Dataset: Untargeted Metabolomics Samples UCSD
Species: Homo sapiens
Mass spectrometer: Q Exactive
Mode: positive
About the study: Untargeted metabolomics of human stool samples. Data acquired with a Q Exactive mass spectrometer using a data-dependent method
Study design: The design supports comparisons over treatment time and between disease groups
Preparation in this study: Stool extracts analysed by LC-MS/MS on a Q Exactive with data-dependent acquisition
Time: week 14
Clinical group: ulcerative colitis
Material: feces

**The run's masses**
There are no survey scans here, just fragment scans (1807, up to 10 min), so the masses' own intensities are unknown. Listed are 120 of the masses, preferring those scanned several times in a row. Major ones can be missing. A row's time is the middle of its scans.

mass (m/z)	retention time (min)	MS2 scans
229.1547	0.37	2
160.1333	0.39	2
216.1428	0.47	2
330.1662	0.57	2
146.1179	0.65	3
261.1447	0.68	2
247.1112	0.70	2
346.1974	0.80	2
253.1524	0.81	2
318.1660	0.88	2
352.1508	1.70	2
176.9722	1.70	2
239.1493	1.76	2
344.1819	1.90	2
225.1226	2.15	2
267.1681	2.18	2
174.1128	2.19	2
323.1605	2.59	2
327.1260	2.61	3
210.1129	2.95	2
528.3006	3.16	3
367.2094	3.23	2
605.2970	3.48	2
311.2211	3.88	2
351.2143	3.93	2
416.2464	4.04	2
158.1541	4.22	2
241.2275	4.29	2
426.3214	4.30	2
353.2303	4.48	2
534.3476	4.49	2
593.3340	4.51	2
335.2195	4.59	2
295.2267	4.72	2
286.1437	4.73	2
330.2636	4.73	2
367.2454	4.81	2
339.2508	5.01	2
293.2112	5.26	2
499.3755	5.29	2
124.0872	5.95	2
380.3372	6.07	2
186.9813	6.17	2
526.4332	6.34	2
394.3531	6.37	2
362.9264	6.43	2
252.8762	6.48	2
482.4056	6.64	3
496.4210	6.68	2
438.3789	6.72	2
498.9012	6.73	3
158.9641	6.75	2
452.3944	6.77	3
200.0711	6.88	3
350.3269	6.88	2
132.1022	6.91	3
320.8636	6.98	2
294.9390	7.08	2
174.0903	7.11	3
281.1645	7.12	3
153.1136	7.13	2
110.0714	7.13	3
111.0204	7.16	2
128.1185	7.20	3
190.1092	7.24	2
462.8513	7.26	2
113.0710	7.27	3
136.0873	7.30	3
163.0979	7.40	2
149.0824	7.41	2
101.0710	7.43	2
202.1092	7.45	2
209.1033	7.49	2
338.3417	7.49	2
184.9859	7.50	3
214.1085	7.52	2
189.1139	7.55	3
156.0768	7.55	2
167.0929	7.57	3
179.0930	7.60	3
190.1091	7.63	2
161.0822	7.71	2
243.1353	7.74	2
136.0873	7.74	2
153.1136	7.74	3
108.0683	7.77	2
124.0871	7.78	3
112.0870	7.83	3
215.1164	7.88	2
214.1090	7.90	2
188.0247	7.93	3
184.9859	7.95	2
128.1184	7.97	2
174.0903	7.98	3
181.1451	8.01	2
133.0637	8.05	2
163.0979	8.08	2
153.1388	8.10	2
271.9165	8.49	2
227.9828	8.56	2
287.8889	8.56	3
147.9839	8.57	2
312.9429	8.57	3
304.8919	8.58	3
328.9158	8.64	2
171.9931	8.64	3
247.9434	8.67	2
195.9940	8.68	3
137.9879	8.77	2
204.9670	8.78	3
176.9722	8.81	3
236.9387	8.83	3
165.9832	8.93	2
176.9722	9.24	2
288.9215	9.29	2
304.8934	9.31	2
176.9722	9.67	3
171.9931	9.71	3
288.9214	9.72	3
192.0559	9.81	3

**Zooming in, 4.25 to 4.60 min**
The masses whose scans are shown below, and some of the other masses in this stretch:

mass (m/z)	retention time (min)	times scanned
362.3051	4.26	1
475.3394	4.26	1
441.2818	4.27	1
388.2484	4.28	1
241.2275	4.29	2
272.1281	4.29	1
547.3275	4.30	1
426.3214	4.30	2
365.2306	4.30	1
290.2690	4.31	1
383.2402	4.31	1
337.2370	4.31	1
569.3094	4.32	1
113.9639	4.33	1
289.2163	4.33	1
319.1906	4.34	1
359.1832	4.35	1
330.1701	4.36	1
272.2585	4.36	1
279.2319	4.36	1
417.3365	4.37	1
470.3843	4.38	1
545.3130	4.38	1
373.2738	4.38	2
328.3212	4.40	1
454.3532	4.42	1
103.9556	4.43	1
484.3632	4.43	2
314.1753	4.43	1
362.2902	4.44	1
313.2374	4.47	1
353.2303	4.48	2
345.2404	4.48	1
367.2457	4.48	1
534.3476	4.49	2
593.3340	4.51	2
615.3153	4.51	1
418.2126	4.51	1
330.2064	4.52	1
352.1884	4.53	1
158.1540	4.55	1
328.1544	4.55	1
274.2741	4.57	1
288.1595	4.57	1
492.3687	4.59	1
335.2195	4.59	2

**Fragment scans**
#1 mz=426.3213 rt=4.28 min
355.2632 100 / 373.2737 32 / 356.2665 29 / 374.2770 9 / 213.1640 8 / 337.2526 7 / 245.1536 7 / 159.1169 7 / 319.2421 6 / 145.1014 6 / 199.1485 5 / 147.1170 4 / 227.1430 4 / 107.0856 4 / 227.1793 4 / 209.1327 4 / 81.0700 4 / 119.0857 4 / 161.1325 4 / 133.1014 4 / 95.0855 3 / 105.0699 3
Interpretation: Neutral formula C24H40O5 ([M+NH4]+); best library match cholic acid, SMILES CC(CCC(=O)O)C1CCC2C3C(O)CC4CC(O)CCC4(C)C3CC(O)C12C.
Assigned peaks:
81.0700 C6H9+
95.0855 C7H11+
105.0699 C8H9+
107.0856 C8H11+
119.0857 C9H11+
133.1014 C10H13+
145.1014 C11H13+
147.1170 C11H15+
159.1169 C12H15+
161.1325 C12H17+
199.1485 C15H19+
209.1327 C16H17+
213.1640 C16H21+
227.1430 C16H19O+
227.1793 C17H23+
337.2526 C24H33O+
355.2632 C24H35O2+
373.2737 C24H37O3+ (2 H2O + NH3 lost)

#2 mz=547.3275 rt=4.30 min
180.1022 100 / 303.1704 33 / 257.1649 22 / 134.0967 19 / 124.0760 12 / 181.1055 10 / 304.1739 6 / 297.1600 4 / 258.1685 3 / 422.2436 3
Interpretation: Tentative composition C32H43N4O4+.
Assigned peaks:
124.0760 C7H10NO+
134.0967 C9H12N+
180.1022 C10H14NO2+
257.1649 C16H21N2O+
297.1600 C18H21N2O2+
303.1704 C17H23N2O3+

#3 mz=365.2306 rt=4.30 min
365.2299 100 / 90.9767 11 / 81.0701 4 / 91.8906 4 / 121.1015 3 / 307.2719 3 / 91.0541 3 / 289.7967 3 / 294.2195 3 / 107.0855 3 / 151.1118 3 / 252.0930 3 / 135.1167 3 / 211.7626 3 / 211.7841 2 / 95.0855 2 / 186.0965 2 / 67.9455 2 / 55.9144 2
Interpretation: Small ions: 151.1118 C10H15O+, 135.1167 C10H15+, 121.1015 C9H13+, 107.0855 C8H11+, 95.0855 C7H11+, 91.0541 C7H7+, 81.0701 C6H9+.

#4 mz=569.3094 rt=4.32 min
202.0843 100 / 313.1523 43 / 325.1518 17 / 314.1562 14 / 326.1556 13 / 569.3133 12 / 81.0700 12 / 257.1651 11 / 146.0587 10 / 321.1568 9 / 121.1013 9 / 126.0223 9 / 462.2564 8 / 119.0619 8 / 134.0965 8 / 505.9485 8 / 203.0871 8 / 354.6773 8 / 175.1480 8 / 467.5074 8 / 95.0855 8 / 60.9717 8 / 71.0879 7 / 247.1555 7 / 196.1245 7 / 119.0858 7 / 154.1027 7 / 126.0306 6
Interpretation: Tentative composition C32H42N4NaO4+.
Assigned peaks:
81.0700 C6H9+
95.0855 C7H11+
119.0858 C9H11+
121.1013 C9H13+
126.0306 C4H4N3O2+
134.0965 C9H12N+
175.1480 C13H19+
202.0843 C10H13NNaO2+
247.1555 C13H19N4O+
257.1651 C16H21N2O+
313.1523 C16H22N2NaO3+
325.1518 C17H22N2NaO3+
326.1556 C23H20NO+
462.2564 C31H32N3O+
569.3133 C32H42N4NaO4+ precursor

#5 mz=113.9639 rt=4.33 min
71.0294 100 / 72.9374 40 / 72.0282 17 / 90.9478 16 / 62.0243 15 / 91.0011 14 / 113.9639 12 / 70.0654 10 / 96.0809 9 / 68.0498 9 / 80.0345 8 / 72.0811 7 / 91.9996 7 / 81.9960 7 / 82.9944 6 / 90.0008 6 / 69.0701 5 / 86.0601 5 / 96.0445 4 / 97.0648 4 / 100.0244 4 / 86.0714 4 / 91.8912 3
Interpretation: Unknown.

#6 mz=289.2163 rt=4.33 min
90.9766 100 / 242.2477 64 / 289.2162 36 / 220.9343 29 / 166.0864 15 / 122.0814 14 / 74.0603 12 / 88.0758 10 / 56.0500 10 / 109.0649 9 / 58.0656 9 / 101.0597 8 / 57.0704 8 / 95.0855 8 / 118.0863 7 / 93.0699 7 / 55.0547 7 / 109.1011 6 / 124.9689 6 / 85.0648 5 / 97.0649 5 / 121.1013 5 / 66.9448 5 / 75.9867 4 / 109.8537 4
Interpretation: Small ions: 121.1013 C9H13+, 109.1011 C8H13+, 109.0649 C7H9O+, 101.0597 C5H9O2+, 97.0649 C6H9O+, 95.0855 C7H11+, 93.0699 C7H9+, 88.0758 C4H10NO+, 85.0648 C5H9O+, 74.0603 C3H8NO+, 58.0656 C3H8N+, 57.0704 C4H9+, 56.0500 C3H6N+, 55.0547 C4H7+.

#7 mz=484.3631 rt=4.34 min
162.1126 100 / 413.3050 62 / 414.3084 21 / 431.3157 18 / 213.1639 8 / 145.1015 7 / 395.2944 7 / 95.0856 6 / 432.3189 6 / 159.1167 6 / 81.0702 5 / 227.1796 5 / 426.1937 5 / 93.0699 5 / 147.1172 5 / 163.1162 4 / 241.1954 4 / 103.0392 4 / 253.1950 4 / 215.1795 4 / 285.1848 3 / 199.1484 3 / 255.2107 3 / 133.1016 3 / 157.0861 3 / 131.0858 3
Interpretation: Tentative composition C27H50NO6+. Likely class: Steroids and steroid derivatives.
Assigned peaks:
81.0702 C6H9+
93.0699 C7H9+
95.0856 C7H11+
103.0392 C4H7O3+
145.1015 C11H13+
147.1172 C11H15+
159.1167 C12H15+
162.1126 C7H16NO3+
213.1639 C16H21+
227.1796 C17H23+
241.1954 C18H25+
395.2944 C27H39O2+
413.3050 C27H41O3+
431.3157 C27H43O4+ (2 H2O + NH3 lost)

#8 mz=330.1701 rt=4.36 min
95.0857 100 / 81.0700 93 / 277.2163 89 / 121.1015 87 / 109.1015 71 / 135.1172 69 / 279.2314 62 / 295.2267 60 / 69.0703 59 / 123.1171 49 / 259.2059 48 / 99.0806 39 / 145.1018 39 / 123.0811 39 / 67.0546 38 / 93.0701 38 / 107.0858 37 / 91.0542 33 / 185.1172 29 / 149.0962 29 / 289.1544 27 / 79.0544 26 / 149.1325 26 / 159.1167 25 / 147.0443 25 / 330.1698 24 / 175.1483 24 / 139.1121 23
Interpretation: Tentative composition C19H24NO4+.
Assigned peaks:
67.0546 C5H7+
69.0703 C5H9+
79.0544 C6H7+
81.0700 C6H9+
91.0542 C7H7+
93.0701 C7H9+
95.0857 C7H11+
99.0806 C6H11O+
107.0858 C8H11+
109.1015 C8H13+
121.1015 C9H13+
123.0811 C8H11O+
123.1171 C9H15+
135.1172 C10H15+ (C9H9NO4 lost)
139.1121 C9H15O+ (C10H9NO3 lost)
145.1018 C11H13+ (C8H11NO4 lost)
147.0443 C9H7O2+ (C10H17NO2 lost)
149.0962 C10H13O+ (C9H11NO3 lost)
149.1325 C11H17+ (C8H7NO4 lost)
159.1167 C12H15+ (C7H9NO4 lost)
175.1483 C13H19+ (C6H5NO4 lost)
185.1172 C10H17O3+ (C9H7NO lost)
330.1698 C19H24NO4+ precursor

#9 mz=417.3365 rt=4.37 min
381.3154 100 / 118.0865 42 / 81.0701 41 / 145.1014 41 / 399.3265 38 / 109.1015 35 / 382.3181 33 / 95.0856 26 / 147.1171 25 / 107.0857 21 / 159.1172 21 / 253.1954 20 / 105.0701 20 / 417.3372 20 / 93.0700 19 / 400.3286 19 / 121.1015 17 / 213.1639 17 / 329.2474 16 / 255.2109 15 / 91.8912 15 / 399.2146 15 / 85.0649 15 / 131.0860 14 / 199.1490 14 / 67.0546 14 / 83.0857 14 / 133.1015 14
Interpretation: C27H45O3+; most likely C27H48O5 as [M+H-2H2O]+. No structure assigned.
Possible structures for C27H48O5 [M+H-2H2O]+ (probability):
CC(CO)CC(O)CC(C)C1CCC2C3C(O)CC4CC(O)CCC4(C)C3CC(O)C12C 0.06
Latimerol, CC(CCCC(CO)CO)C1CCC2C3C(O)CC4CC(O)CCC4(C)C3CC(O)C12C 0.05
5beta-Bufol, CC(CCCC(C)(O)CO)C1CCC2C3C(O)CC4CC(O)CCC4(C)C3CC(O)C12C 0.04
other 0.85
Assigned peaks:
67.0546 C5H7+
81.0701 C6H9+
83.0857 C6H11+
85.0649 C5H9O+
93.0700 C7H9+
95.0856 C7H11+
105.0701 C8H9+
107.0857 C8H11+
109.1015 C8H13+
121.1015 C9H13+
131.0860 C10H11+
133.1015 C10H13+
145.1014 C11H13+
147.1171 C11H15+
159.1172 C12H15+
199.1490 C15H19+
213.1639 C16H21+
255.2109 C19H27+ (C8H18O3 lost)
329.2474 C22H33O2+ (C5H12O lost)
381.3154 C27H41O+ (2 H2O lost)
399.3265 C27H43O2+ (H2O lost)
417.3372 C27H45O3+ precursor

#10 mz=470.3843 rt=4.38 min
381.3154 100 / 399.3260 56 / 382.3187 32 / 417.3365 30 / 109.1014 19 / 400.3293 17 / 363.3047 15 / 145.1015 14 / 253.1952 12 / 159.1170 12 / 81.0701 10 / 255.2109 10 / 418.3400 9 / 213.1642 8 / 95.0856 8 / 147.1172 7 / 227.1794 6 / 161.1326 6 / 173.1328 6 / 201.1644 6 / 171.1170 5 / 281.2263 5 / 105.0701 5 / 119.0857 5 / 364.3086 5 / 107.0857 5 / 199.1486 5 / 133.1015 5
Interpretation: Appears at about the same time as scan 9, and the two masses fit one molecule, C27H48O5, as [M+H-2H2O]+ there and [M+NH4]+ here. That would make the ion C27H52NO5+.
Possible structures for C27H48O5 [M+NH4]+ (probability):
5beta-Bufol, CC(CCCC(C)(O)CO)C1CCC2C3C(O)CC4CC(O)CCC4(C)C3CC(O)C12C 0.14
5b-Cholestane-3a,7a,12a,24,25-pentol, CC(CCC(O)C(C)(C)O)C1CCC2C3C(O)CC4CC(O)CCC4(C)C3CC(O)C12C 0.08
5b-Cholestane-3a,7a,12a,23R,25-pentol, CC(CC(O)CC(C)(C)O)C1CCC2C3C(O)CC4CC(O)CCC4(C)C3CC(O)C12C 0.05
5beta-cholestane-3alpha,7alpha,12alpha,24,26-pentol, CC(CO)C(O)CCC(C)C1CCC2C3C(O)CC4CC(O)CCC4(C)C3CC(O)C12C 0.04
other 0.69
Assigned peaks:
81.0701 C6H9+
95.0856 C7H11+
105.0701 C8H9+
107.0857 C8H11+
109.1014 C8H13+
119.0857 C9H11+
133.1015 C10H13+
145.1015 C11H13+
147.1172 C11H15+
159.1170 C12H15+
161.1326 C12H17+
171.1170 C13H15+
173.1328 C13H17+
199.1486 C15H19+
201.1644 C15H21+
213.1642 C16H21+
227.1794 C17H23+
253.1952 C19H25+
255.2109 C19H27+
381.3154 C27H41O+
399.3260 C27H43O2+
417.3365 C27H45O3+ (2 H2O + NH3 lost)

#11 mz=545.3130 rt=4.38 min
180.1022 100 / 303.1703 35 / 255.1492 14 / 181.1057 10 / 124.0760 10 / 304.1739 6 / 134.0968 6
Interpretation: C32H41N4O4+; most likely C32H40N4O4 as [M+H]+. No structure assigned.
Assigned peaks:
124.0760 C7H10NO+
134.0968 C9H12N+
180.1022 C10H14NO2+
255.1492 C16H19N2O+
303.1703 C17H23N2O3+

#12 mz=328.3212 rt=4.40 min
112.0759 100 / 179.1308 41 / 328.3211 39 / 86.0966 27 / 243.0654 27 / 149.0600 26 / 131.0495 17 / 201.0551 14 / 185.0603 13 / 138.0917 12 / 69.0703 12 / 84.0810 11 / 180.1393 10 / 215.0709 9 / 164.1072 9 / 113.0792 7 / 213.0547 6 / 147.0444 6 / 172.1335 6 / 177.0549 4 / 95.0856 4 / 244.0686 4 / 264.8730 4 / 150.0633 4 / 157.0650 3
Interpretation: Tentative composition C20H42NO2+.

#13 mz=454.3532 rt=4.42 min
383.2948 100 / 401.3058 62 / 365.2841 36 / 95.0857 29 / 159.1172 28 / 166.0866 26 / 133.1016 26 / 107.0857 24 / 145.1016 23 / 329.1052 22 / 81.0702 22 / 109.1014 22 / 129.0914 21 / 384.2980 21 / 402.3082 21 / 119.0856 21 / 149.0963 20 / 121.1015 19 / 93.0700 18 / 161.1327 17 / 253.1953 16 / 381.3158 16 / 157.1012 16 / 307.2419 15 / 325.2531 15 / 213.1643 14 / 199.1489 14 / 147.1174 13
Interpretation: The ion is C26H48NO5+.
Assigned peaks:
81.0702 C6H9+
93.0700 C7H9+
95.0857 C7H11+
107.0857 C8H11+
109.1014 C8H13+
119.0856 C9H11+
121.1015 C9H13+
129.0914 C7H13O2+
133.1016 C10H13+
145.1016 C11H13+
147.1174 C11H15+
149.0963 C10H13O+
157.1012 C12H13+
159.1172 C12H15+
161.1327 C12H17+
166.0866 C9H12NO2+
199.1489 C15H19+
213.1643 C16H21+
307.2419 C23H31+
325.2531 C23H33O+
365.2841 C26H37O+
383.2948 C26H39O2+
401.3058 C26H41O3+ (2 H2O + NH3 lost)

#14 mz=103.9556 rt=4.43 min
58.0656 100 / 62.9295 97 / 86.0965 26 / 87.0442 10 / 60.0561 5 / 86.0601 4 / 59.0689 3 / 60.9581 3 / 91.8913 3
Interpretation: Unassigned.

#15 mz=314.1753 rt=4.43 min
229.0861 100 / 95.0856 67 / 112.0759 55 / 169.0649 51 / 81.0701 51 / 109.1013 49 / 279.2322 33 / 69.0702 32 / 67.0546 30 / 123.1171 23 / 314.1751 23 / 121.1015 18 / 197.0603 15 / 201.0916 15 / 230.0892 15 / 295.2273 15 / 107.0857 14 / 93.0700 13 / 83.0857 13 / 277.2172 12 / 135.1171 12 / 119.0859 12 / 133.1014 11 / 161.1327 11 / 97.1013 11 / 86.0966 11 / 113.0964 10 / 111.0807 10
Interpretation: The ion is C19H24NO3+.
Assigned peaks:
67.0546 C5H7+
69.0702 C5H9+
81.0701 C6H9+
83.0857 C6H11+
86.0966 C5H12N+
93.0700 C7H9+
95.0856 C7H11+
97.1013 C7H13+
107.0857 C8H11+
109.1013 C8H13+
111.0807 C7H11O+
112.0759 C6H10NO+
113.0964 C7H13O+
119.0859 C9H11+ (C10H13NO3 lost)
121.1015 C9H13+ (C10H11NO3 lost)
123.1171 C9H15+ (C10H9NO3 lost)
133.1014 C10H13+ (C9H11NO3 lost)
135.1171 C10H15+ (C9H9NO3 lost)
161.1327 C12H17+ (C7H7NO3 lost)
169.0649 C12H9O+ (C7H15NO2 lost)
197.0603 C13H9O2+ (C6H15NO lost)
201.0916 C13H13O2+ (C6H11NO lost)
229.0861 C14H13O3+ (C5H11N lost)
314.1751 C19H24NO3+ precursor

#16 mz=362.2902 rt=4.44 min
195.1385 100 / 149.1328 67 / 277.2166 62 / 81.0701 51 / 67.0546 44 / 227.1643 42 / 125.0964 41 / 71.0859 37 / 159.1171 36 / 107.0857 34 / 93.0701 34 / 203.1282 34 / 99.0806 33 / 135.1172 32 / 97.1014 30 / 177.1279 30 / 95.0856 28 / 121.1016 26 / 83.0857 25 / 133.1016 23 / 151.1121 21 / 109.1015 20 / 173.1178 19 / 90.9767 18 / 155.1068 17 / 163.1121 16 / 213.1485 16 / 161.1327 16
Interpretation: C19H40NO5+; most likely C19H36O5 as [M+NH4]+. No structure assigned. Likely class: Fatty Acyls.
Assigned peaks:
67.0546 C5H7+
71.0859 C5H11+
81.0701 C6H9+
83.0857 C6H11+
93.0701 C7H9+
95.0856 C7H11+
97.1014 C7H13+
99.0806 C6H11O+
107.0857 C8H11+
109.1015 C8H13+
121.1016 C9H13+
125.0964 C8H13O+
133.1016 C10H13+
135.1172 C10H15+
149.1328 C11H17+
151.1121 C10H15O+
155.1068 C9H15O2+
159.1171 C12H15+
161.1327 C12H17+
163.1121 C11H15O+
173.1178 C9H17O3+ (C10H23NO2 lost)
177.1279 C12H17O+
195.1385 C12H19O2+
203.1282 C10H19O4+ (C9H21NO lost)
277.2166 C18H29O2+

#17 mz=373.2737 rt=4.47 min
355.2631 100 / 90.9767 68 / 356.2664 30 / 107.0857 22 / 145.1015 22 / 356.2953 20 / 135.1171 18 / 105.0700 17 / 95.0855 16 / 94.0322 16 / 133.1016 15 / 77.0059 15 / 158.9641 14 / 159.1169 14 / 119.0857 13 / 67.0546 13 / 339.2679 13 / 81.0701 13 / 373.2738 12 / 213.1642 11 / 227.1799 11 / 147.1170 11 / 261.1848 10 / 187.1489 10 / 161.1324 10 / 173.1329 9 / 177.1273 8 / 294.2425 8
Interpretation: Elutes with scan 1, and together they fit one molecule, C24H40O5, as [M+NH4]+ there and [M+H-2H2O]+ here. The ion is then C24H37O3+.
Assigned peaks:
67.0546 C5H7+
81.0701 C6H9+
95.0855 C7H11+
105.0700 C8H9+
107.0857 C8H11+
119.0857 C9H11+
133.1016 C10H13+
135.1171 C10H15+
145.1015 C11H13+
147.1170 C11H15+
159.1169 C12H15+
161.1324 C12H17+
173.1329 C13H17+
177.1273 C12H17O+ (C12H20O2 lost)
187.1489 C14H19+ (C10H18O3 lost)
213.1642 C16H21+ (C8H16O3 lost)
227.1799 C17H23+ (C7H14O3 lost)
261.1848 C17H25O2+ (C7H12O lost)
355.2631 C24H35O2+ (H2O lost)
373.2738 C24H37O3+ precursor

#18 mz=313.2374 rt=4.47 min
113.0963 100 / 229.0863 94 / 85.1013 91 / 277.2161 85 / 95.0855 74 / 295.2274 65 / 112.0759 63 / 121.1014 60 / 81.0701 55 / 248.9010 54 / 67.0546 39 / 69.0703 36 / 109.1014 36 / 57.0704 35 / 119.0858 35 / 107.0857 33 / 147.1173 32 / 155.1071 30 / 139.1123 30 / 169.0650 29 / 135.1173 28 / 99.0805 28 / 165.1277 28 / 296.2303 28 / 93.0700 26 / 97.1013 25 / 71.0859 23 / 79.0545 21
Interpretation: The ion is C18H33O4+.
Assigned peaks:
57.0704 C4H9+
67.0546 C5H7+
69.0703 C5H9+
71.0859 C5H11+
79.0545 C6H7+
81.0701 C6H9+
85.1013 C6H13+
93.0700 C7H9+
95.0855 C7H11+
97.1013 C7H13+
99.0805 C6H11O+
107.0857 C8H11+
109.1014 C8H13+
113.0963 C7H13O+
119.0858 C9H11+
121.1014 C9H13+ (C9H20O4 lost)
135.1173 C10H15+ (C8H18O4 lost)
139.1123 C9H15O+ (C9H18O3 lost)
147.1173 C11H15+
155.1071 C9H15O2+ (C9H18O2 lost)
165.1277 C11H17O+ (C7H16O3 lost)
277.2161 C18H29O2+ (2 H2O lost)
295.2274 C18H31O3+ (H2O lost)

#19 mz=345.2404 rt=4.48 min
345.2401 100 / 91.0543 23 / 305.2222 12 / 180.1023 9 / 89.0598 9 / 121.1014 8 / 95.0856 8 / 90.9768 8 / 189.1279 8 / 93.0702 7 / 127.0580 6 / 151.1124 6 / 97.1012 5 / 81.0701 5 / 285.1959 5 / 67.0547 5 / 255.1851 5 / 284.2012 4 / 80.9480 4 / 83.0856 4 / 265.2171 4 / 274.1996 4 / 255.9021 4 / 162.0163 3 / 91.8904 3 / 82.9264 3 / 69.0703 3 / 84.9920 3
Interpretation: Small ions: 151.1124 C10H15O+, 121.1014 C9H13+, 97.1012 C7H13+, 95.0856 C7H11+, 93.0702 C7H9+, 91.0543 C7H7+, 89.0598 C4H9O2+, 83.0856 C6H11+, 81.0701 C6H9+, 69.0703 C5H9+, 67.0547 C5H7+.

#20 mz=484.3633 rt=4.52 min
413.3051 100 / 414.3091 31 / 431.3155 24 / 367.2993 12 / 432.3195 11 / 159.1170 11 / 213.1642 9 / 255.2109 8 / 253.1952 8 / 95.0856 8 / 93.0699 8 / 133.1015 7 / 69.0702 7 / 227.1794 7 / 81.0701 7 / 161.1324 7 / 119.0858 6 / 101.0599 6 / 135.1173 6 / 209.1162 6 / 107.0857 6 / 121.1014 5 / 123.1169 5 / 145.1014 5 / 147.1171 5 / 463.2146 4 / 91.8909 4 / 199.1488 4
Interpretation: C27H50NO6+; most likely C27H46O6 as [M+NH4]+. No structure assigned.
Possible structures for C27H46O6 [M+NH4]+ (probability):
CC(CCC(O)C(C)C(=O)O)C1CCC2C3C(O)CC4CC(O)CCC4(C)C3CC(O)C12C 0.13
CC(CCCC(C)(O)C(=O)O)C1CCC2C3C(O)CC4CC(O)CCC4(C)C3CC(O)C12C 0.11
CC(CCC(O)C(C)C(=O)O)C1C(O)CC2C3C(O)CC4CC(O)CCC4(C)C3CCC21C 0.03
other 0.73
Assigned peaks:
69.0702 C5H9+
81.0701 C6H9+
93.0699 C7H9+
95.0856 C7H11+
101.0599 C5H9O2+
107.0857 C8H11+
119.0858 C9H11+
121.1014 C9H13+
123.1169 C9H15+
133.1015 C10H13+
135.1173 C10H15+
145.1014 C11H13+
147.1171 C11H15+
159.1170 C12H15+
161.1324 C12H17+
199.1488 C15H19+
213.1642 C16H21+
227.1794 C17H23+
253.1952 C19H25+
255.2109 C19H27+
367.2993 C26H39O+
413.3051 C27H41O3+
431.3155 C27H43O4+ (2 H2O + NH3 lost)

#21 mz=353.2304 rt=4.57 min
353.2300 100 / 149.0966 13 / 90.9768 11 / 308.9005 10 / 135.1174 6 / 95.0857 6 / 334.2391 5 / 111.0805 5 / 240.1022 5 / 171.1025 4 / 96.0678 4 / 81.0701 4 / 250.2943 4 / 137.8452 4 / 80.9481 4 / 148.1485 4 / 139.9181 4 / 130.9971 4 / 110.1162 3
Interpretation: Tentative composition C18H34NaO5+. This ion alone may not settle the call.

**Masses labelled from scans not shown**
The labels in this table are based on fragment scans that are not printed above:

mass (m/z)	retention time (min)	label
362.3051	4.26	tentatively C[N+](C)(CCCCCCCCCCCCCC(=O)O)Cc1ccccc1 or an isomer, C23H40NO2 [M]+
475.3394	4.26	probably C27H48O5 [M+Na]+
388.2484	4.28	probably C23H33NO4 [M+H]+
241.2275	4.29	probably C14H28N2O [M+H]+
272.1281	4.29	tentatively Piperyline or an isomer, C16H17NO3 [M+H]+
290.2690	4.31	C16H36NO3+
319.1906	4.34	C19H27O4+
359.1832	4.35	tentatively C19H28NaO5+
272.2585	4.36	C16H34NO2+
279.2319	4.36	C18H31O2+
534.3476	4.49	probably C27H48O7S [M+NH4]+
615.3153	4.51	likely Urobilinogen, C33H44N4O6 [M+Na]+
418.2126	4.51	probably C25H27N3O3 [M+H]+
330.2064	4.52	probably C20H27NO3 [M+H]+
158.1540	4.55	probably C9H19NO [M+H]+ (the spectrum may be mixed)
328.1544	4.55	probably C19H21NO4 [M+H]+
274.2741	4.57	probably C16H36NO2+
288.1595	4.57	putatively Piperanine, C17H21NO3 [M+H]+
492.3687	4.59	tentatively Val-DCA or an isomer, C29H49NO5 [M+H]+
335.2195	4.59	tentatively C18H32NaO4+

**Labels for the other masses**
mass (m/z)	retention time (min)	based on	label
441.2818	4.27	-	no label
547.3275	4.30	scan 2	tentatively C32H43N4O4+
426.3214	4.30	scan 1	putatively cholic acid, C24H40O5 [M+NH4]+
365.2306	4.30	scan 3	no label
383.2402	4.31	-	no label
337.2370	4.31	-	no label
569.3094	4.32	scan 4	tentatively C32H42N4NaO4+
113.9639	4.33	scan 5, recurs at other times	no label (perhaps background, or a peak's tail)
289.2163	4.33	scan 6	no label
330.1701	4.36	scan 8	tentatively C19H24NO4+
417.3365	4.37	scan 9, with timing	probably [M+H-2H2O]+ of the molecule that gives 470.3843 (C27H48O5)
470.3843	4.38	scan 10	probably C27H48O5 [M+NH4]+
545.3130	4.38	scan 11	probably C32H40N4O4 [M+H]+
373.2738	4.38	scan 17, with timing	probably [M+H-2H2O]+ of the molecule that gives 426.3214 (putatively cholic acid)
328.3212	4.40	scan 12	tentatively C20H42NO2+
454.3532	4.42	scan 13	C26H48NO5+
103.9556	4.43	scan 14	no label
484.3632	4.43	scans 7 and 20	probably C27H46O6 [M+NH4]+
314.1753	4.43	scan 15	C19H24NO3+
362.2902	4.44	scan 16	probably C19H36O5 [M+NH4]+
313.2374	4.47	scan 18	C18H33O4+
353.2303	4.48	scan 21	tentatively C18H34NaO5+
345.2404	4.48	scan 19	no label
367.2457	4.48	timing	probably [M+Na]+ of the molecule that gives 362.2902 (C19H36O5)
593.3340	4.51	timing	probably [M+H]+ of the molecule that gives 615.3153 (likely Urobilinogen)
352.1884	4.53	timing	probably [M+Na]+ of the molecule that gives 330.2064 (C20H27NO3)

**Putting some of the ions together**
- At 4.30 min, 2 masses probably come from one molecule, putatively cholic acid (C24H40O5): 426.3214 [M+NH4]+ and 373.2738 [M+H-2H2O]+.
- At 4.38 min, 2 masses probably come from one molecule, C27H48O5: 470.3843 [M+NH4]+ and 417.3365 [M+H-2H2O]+.
- At 4.44 min, 2 masses probably come from one molecule, C19H36O5: 362.2902 [M+NH4]+ and 367.2457 [M+Na]+.
- At 4.51 min, 2 masses probably come from one molecule, likely Urobilinogen (C33H44N4O6): 615.3153 [M+Na]+ and 593.3340 [M+H]+.
- At 4.52 min, 2 masses probably come from one molecule, C20H27NO3: 330.2064 [M+H]+ and 352.1884 [M+Na]+.